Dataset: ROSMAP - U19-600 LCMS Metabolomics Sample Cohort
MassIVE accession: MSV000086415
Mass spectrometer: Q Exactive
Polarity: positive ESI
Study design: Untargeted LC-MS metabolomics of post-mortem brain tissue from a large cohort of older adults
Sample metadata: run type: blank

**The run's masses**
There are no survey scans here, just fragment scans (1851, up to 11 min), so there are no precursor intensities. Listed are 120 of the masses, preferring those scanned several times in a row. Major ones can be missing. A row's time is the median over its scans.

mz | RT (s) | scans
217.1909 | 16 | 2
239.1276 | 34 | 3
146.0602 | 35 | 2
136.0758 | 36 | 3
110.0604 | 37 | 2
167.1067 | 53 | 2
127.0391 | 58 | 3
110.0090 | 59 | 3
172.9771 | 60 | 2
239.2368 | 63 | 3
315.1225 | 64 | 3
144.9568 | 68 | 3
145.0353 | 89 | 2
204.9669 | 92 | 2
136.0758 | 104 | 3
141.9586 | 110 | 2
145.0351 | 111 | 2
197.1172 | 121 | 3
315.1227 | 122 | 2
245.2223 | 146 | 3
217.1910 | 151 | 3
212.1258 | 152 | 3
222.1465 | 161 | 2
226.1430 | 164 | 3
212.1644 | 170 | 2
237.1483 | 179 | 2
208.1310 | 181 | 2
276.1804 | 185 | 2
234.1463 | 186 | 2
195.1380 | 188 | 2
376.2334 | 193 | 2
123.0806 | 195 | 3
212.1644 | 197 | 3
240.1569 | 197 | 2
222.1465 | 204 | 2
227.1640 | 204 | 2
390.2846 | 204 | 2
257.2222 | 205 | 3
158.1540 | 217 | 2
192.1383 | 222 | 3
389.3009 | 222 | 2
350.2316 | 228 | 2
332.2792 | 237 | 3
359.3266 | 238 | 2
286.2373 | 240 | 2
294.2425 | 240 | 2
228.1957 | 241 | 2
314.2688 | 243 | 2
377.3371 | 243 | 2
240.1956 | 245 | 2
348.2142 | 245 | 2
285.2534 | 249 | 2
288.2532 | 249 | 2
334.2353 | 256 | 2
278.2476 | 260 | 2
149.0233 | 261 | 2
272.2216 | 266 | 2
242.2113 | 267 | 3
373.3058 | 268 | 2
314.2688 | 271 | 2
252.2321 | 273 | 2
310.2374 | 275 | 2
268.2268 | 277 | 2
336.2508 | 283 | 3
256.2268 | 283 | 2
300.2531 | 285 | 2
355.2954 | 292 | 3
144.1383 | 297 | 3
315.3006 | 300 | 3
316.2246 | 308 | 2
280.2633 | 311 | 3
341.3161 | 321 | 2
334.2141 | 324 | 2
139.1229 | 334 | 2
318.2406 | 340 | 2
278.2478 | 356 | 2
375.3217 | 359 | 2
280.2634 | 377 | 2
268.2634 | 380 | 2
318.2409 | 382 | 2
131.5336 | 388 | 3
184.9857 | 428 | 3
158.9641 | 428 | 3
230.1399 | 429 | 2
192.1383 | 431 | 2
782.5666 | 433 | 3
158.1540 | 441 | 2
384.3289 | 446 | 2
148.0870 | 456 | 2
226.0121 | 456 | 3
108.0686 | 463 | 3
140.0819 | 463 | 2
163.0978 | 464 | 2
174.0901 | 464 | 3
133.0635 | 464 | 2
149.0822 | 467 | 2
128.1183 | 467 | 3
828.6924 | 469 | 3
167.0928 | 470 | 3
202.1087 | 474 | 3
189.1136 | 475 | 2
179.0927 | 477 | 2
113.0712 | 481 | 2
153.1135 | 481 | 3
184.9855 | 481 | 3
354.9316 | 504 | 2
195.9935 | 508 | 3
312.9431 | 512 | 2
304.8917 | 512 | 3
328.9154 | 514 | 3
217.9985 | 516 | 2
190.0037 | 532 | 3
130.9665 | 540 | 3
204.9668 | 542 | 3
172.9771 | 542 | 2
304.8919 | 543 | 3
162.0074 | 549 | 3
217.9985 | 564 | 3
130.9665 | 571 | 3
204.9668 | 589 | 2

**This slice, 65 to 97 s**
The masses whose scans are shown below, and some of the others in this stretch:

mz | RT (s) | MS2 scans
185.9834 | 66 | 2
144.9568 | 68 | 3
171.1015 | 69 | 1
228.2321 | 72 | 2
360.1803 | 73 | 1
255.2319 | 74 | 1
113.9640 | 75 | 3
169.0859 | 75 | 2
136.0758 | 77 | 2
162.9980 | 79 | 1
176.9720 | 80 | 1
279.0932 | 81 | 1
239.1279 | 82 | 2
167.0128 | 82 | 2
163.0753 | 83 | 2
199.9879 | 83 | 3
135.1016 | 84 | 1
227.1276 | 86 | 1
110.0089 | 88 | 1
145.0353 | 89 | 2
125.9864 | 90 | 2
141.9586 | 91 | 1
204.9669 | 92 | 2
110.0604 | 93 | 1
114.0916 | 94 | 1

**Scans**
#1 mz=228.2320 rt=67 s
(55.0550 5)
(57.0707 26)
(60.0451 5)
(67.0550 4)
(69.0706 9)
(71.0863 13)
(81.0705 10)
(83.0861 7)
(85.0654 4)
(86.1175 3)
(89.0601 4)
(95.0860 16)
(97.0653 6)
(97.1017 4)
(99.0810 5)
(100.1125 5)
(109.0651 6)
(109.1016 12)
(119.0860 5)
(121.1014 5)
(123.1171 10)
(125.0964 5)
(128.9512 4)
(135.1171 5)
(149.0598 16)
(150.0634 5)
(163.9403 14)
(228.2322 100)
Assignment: The ion is C14H30NO+. (p = 0.92).
Peaks:
- 55.0550 C4H7+ loss of C10H23NO
- 57.0707 C4H9+ loss of C10H21NO
- 67.0550 C5H7+
- 69.0706 C5H9+ loss of C9H21NO
- 71.0863 C5H11+ loss of C9H19NO
- 81.0705 C6H9+
- 83.0861 C6H11+ loss of C8H19NO
- 85.0654 C5H9O+ loss of C9H21N
- 95.0860 C7H11+
- 97.0653 C6H9O+
- 97.1017 C7H13+ loss of C7H17NO
- 99.0810 C6H11O+ loss of C8H19N
- 109.1016 C8H13+
- 123.1171 C9H15+
- 125.0964 C8H13O+
- 228.2322 precursor

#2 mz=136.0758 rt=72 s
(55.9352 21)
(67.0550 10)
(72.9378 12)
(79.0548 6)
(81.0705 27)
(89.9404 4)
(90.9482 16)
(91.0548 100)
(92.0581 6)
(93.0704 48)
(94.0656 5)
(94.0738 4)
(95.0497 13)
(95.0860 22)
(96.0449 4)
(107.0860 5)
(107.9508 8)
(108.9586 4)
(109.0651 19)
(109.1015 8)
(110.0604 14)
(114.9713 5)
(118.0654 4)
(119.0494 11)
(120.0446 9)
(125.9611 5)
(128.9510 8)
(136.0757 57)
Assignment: The ion is C8H10NO+. (p = 1.00).
Peaks:
- 67.0550 C5H7+ loss of C3H3NO
- 79.0548 C6H7+ loss of C2H3NO
- 81.0705 C6H9+ loss of C2HNO
- 91.0548 C7H7+ loss of CH3NO
- 93.0704 C7H9+ loss of HNCO
- 94.0656 C6H8N+ loss of C2H2O
- 95.0497 C6H7O+ loss of C2H3N
- 109.0651 C7H9O+ loss of HCN
- 110.0604 C6H8NO+ loss of C2H2
- 119.0494 C8H7O+ loss of NH3
- 120.0446 C7H6NO+ loss of CH4
- 136.0757 precursor

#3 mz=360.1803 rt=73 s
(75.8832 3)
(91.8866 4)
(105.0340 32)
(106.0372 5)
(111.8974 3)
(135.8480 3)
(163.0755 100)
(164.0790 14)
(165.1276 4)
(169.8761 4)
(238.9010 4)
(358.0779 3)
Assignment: The ion is C20H26NO5+. This ion alone may not settle the call. (p = 0.95).
Peaks:
- 105.0340 C7H5O+
- 163.0755 C10H11O2+ loss of C10H15NO3

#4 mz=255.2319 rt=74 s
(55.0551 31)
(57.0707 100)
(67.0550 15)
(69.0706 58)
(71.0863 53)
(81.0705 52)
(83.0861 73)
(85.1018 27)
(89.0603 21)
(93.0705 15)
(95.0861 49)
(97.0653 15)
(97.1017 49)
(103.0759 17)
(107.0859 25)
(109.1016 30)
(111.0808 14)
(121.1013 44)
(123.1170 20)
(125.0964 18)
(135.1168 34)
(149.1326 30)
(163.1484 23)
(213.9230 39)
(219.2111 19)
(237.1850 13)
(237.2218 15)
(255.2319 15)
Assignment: The ion is C16H31O2+. (p = 1.00). Class: Fatty Acyls.
Peaks:
- 55.0551 C4H7+
- 57.0707 C4H9+ loss of C12H22O2
- 67.0550 C5H7+ loss of C11H24O2
- 69.0706 C5H9+ loss of C11H22O2
- 71.0863 C5H11+ loss of C11H20O2
- 81.0705 C6H9+ loss of C10H22O2
- 83.0861 C6H11+ loss of C10H20O2
- 85.1018 C6H13+ loss of C10H18O2
- 93.0705 C7H9+
- 95.0861 C7H11+ loss of C9H20O2
- 97.0653 C6H9O+ loss of C10H22O
- 97.1017 C7H13+ loss of C9H18O2
- 103.0759 C5H11O2+ loss of C11H20
- 107.0859 C8H11+
- 109.1016 C8H13+ loss of C8H18O2
- 111.0808 C7H11O+ loss of C9H20O
- 123.1170 C9H15+ loss of C7H16O2
- 125.0964 C8H13O+ loss of C8H18O
- 135.1168 C10H15+
- 219.2111 C16H27+ loss of 2 H2O
- 237.2218 C16H29O+ loss of H2O
- 255.2319 precursor

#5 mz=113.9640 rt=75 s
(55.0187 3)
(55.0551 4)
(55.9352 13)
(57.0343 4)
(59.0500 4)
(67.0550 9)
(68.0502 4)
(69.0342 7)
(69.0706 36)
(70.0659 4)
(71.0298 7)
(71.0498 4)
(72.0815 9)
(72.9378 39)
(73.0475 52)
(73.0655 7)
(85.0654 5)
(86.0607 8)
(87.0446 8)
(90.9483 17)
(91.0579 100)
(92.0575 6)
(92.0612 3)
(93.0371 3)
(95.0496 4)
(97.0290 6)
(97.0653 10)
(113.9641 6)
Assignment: No annotation.

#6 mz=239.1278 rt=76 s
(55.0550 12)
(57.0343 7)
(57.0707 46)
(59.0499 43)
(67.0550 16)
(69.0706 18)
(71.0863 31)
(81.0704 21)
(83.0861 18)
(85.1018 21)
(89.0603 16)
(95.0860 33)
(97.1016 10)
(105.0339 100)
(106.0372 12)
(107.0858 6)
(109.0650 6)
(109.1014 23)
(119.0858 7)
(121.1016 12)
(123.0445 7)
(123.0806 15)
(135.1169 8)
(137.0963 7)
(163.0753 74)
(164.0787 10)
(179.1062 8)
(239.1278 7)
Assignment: Ion C13H19O4+, likely [M+H]+ of C13H18O4; structure open. (p = 0.90). Class: Benzene and substituted derivatives.
Peaks:
- 55.0550 C4H7+ loss of C9H12O4
- 57.0343 C3H5O+ loss of C10H14O3
- 57.0707 C4H9+ loss of C9H10O4
- 59.0499 C3H7O+ loss of C10H12O3
- 67.0550 C5H7+ loss of C8H12O4
- 69.0706 C5H9+ loss of C8H10O4
- 71.0863 C5H11+ loss of C8H8O4
- 81.0704 C6H9+ loss of C7H10O4
- 83.0861 C6H11+ loss of C7H8O4
- 85.1018 C6H13+ loss of C7H6O4
- 89.0603 C4H9O2+ loss of C9H10O2
- 95.0860 C7H11+ loss of C6H8O4
- 97.1016 C7H13+ loss of C6H6O4
- 105.0339 C7H5O+ loss of C6H14O3
- 107.0858 C8H11+ loss of C5H8O4
- 109.0650 C7H9O+ loss of C6H10O3
- 109.1014 C8H13+ loss of C5H6O4
- 119.0858 C9H11+ loss of C4H8O4
- 123.0445 C7H7O2+ loss of C6H12O2
- 123.0806 C8H11O+ loss of C5H8O3
- 135.1169 C10H15+ loss of C3H4O4
- 137.0963 C9H13O+ loss of C4H6O3
- 163.0753 C10H11O2+ loss of C3H8O2
- 179.1062 C11H15O2+ loss of C2H4O2
- 239.1278 precursor

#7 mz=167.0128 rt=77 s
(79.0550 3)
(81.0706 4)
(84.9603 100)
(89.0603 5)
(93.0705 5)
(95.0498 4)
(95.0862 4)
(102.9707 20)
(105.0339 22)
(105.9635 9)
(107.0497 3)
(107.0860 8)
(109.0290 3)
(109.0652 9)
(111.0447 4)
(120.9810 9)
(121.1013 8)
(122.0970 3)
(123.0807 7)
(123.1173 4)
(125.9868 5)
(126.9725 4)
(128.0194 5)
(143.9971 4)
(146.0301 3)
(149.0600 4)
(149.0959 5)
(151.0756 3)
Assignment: Likely calcium adduct ion: CaC5H7N2O2+. This scan alone may not settle the call. (p = 0.87)

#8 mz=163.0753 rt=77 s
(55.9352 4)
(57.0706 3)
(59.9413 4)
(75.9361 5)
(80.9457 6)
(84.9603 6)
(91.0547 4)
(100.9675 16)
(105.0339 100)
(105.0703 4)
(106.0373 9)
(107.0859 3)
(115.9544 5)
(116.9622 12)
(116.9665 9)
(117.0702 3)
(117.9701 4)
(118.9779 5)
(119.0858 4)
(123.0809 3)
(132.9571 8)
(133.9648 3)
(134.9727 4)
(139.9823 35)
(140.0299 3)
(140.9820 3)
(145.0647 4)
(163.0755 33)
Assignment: Ion C10H11O2+, likely [M+H]+ of C10H10O2; structure open. This scan alone may not settle the call. (p = 0.83).
Possible structures for C10H10O2 [M+H]+ (probability):
- 0.20 Allyl benzoate, C=CCOC(=O)c1ccccc1
- 0.16 Benzoylacetone, CC(=O)CC(=O)c1ccccc1
- 0.11 1-ethyl-3-phenyl-2,4-dioxabicyclo[1.1.0]butane, CCC12OC1(c1ccccc1)O2
- 0.53 none of these
Peaks:
- 105.0339 C7H5O+ loss of C3H6O
- 145.0647 C10H9O+ loss of H2O
- 163.0755 precursor

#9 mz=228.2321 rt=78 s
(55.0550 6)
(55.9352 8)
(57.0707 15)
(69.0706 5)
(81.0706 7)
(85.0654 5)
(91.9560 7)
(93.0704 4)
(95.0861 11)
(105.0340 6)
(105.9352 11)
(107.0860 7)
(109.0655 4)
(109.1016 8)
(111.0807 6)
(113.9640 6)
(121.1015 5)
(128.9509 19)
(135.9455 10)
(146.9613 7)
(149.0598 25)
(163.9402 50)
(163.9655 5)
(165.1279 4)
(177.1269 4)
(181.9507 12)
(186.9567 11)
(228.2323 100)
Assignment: Best ion formula, uncertain: C14H30NO+. Much of the strong signal is not assigned to this ion.

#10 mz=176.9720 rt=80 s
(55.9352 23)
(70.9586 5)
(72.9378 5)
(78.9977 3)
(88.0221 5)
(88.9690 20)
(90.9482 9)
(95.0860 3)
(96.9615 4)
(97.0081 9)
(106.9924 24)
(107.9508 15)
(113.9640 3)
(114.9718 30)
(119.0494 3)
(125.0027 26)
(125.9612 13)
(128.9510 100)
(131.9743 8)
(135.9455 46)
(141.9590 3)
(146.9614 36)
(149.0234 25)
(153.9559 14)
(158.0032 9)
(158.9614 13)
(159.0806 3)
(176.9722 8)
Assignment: Reads as inorganic or metal-containing ion. (p = 0.80)

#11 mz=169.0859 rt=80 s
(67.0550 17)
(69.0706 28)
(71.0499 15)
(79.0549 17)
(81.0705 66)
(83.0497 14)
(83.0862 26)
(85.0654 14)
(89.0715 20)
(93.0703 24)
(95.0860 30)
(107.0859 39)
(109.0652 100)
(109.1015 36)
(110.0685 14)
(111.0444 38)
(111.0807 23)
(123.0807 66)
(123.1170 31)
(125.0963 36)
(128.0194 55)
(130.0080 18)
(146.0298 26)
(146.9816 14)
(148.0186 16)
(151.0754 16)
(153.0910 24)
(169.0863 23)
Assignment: Ion C9H13O3+, likely [M+H]+ of C9H12O3; structure open. (p = 0.93).
Peaks:
- 67.0550 C5H7+ loss of C4H6O3
- 69.0706 C5H9+ loss of C4H4O3
- 71.0499 C4H7O+ loss of C5H6O2
- 79.0549 C6H7+ loss of C3H6O3
- 81.0705 C6H9+ loss of C3H4O3
- 83.0497 C5H7O+ loss of C4H6O2
- 83.0862 C6H11+ loss of C3H2O3
- 85.0654 C5H9O+ loss of C4H4O2
- 93.0703 C7H9+ loss of C2H4O3
- 95.0860 C7H11+ loss of C2H2O3
- 107.0859 C8H11+ loss of CH2O3
- 109.0652 C7H9O+ loss of C2H4O2
- 111.0444 C6H7O2+ loss of C3H6O
- 111.0807 C7H11O+ loss of C2H2O2
- 123.0807 C8H11O+ loss of CH2O2
- 125.0963 C8H13O+ loss of CO2
- 151.0754 C9H11O2+ loss of H2O
- 169.0863 precursor

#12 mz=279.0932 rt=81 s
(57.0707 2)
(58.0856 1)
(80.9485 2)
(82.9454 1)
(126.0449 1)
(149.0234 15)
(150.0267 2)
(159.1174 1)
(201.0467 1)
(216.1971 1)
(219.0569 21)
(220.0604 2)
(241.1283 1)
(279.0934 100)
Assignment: Best ion formula, uncertain: C18H16OP+.

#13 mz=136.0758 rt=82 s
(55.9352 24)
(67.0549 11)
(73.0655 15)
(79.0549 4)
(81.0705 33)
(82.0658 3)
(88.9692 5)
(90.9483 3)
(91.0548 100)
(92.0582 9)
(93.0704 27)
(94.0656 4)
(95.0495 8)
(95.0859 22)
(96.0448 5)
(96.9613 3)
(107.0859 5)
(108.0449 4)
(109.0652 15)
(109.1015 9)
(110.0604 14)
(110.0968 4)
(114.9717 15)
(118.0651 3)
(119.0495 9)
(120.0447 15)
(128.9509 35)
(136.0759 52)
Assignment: The ion is C8H10NO+. (p = 1.00).
Peaks:
- 67.0549 C5H7+ loss of C3H3NO
- 79.0549 C6H7+ loss of C2H3NO
- 81.0705 C6H9+ loss of C2HNO
- 91.0548 C7H7+ loss of CH3NO
- 93.0704 C7H9+ loss of HNCO
- 94.0656 C6H8N+ loss of C2H2O
- 95.0495 C6H7O+ loss of C2H3N
- 96.0448 C5H6NO+ loss of C3H4
- 108.0449 C6H6NO+ loss of C2H4
- 109.0652 C7H9O+ loss of HCN
- 110.0604 C6H8NO+ loss of C2H2
- 119.0495 C8H7O+ loss of NH3
- 120.0447 C7H6NO+ loss of CH4
- 136.0759 precursor

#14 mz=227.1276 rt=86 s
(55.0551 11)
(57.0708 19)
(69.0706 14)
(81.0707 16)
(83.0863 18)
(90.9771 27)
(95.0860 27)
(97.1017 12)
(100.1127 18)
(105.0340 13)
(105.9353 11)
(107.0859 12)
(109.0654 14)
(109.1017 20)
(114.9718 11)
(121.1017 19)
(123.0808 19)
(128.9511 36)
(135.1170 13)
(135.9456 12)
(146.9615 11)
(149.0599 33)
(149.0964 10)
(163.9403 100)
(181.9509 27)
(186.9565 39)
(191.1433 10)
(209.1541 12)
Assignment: The ion is C12H19O4+. May be an in-source fragment. Much of the strong signal is not assigned to this ion.

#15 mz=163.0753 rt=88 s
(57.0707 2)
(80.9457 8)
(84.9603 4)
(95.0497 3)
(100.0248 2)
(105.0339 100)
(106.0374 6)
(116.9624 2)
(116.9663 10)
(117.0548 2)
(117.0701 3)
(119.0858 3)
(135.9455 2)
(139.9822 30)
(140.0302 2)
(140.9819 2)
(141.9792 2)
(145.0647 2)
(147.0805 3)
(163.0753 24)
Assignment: The ion is C10H11O2+. (p = 1.00).
Possible structures for C10H10O2 [M+H]+ (probability):
- 0.14 Allyl benzoate, C=CCOC(=O)c1ccccc1
- 0.14 Benzoylacetone, CC(=O)CC(=O)c1ccccc1
- 0.72 none of these
Peaks:
- 105.0339 C7H5O+ loss of C3H6O
- 163.0753 precursor

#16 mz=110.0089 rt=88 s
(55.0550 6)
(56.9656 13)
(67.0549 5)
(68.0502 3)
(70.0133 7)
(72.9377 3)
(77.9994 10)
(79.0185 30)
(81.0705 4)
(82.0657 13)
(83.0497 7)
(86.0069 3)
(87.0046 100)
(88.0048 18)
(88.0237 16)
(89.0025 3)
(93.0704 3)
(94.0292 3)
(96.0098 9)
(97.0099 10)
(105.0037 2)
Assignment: Likely magnesium adduct ion: MgC3H4NO2+. This scan alone may not settle the call. (p = 0.92)

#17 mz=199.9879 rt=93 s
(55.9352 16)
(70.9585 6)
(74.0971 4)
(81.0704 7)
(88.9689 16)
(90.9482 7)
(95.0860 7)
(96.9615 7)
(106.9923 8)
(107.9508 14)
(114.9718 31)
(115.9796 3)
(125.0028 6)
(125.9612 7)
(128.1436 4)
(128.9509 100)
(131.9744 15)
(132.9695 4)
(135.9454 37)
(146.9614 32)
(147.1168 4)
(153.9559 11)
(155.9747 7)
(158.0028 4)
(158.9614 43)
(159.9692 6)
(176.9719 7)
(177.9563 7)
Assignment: Reads as inorganic or metal-containing ion. (p = 0.80)

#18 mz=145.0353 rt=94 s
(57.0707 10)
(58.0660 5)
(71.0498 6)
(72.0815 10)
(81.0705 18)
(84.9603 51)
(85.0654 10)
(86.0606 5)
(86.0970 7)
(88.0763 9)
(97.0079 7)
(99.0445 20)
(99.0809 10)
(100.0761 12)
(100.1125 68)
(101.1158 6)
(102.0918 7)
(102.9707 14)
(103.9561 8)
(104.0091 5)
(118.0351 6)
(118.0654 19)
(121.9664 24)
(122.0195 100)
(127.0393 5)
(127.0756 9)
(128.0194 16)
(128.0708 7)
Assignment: Unassigned.

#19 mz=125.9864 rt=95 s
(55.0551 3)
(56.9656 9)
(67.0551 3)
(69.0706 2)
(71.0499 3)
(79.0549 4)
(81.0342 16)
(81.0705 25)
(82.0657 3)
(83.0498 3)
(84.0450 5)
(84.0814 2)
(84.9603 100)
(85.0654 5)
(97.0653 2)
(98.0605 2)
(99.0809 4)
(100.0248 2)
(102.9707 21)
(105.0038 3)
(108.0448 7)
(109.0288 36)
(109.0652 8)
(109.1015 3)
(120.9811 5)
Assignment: Reads as inorganic or metal-containing ion. This scan alone may not settle the call. (p = 0.77)

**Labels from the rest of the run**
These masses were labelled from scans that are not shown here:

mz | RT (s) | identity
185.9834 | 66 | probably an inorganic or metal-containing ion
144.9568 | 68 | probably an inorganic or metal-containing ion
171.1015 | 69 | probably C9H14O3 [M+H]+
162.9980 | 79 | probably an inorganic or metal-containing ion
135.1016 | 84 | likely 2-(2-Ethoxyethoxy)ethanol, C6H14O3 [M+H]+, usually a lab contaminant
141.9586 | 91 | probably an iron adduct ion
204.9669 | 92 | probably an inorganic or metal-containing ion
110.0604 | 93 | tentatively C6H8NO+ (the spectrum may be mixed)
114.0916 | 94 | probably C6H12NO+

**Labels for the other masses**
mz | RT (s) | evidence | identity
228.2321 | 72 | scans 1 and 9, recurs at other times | C14H30NO+ (perhaps background, or a peak's tail)
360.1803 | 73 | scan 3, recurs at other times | probably C20H26NO5+ (perhaps background, or a peak's tail)
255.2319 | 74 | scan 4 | C16H31O2+
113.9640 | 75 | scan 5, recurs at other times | no label (perhaps background, or a peak's tail)
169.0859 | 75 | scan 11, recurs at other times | probably C9H12O3 [M+H]+ (perhaps background, or a peak's tail)
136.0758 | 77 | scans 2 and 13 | C8H10NO+
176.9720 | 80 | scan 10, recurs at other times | probably an inorganic or metal-containing ion (perhaps background, or a peak's tail)
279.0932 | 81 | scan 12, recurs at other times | tentatively C18H16OP+ (perhaps background, or a peak's tail)
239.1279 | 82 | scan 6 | probably C13H18O4 [M+H]+
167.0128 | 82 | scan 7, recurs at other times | probably a calcium adduct ion (perhaps background, or a peak's tail)
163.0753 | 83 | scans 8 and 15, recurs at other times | probably C10H10O2 [M+H]+ (perhaps background, or a peak's tail)
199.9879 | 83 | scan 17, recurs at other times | probably an inorganic or metal-containing ion (perhaps background, or a peak's tail)
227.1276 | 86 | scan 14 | probably C12H19O4+ (the spectrum may be mixed)
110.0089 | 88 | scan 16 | probably a magnesium adduct ion
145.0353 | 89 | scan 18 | no label
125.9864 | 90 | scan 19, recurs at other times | probably an inorganic or metal-containing ion (perhaps background, or a peak's tail)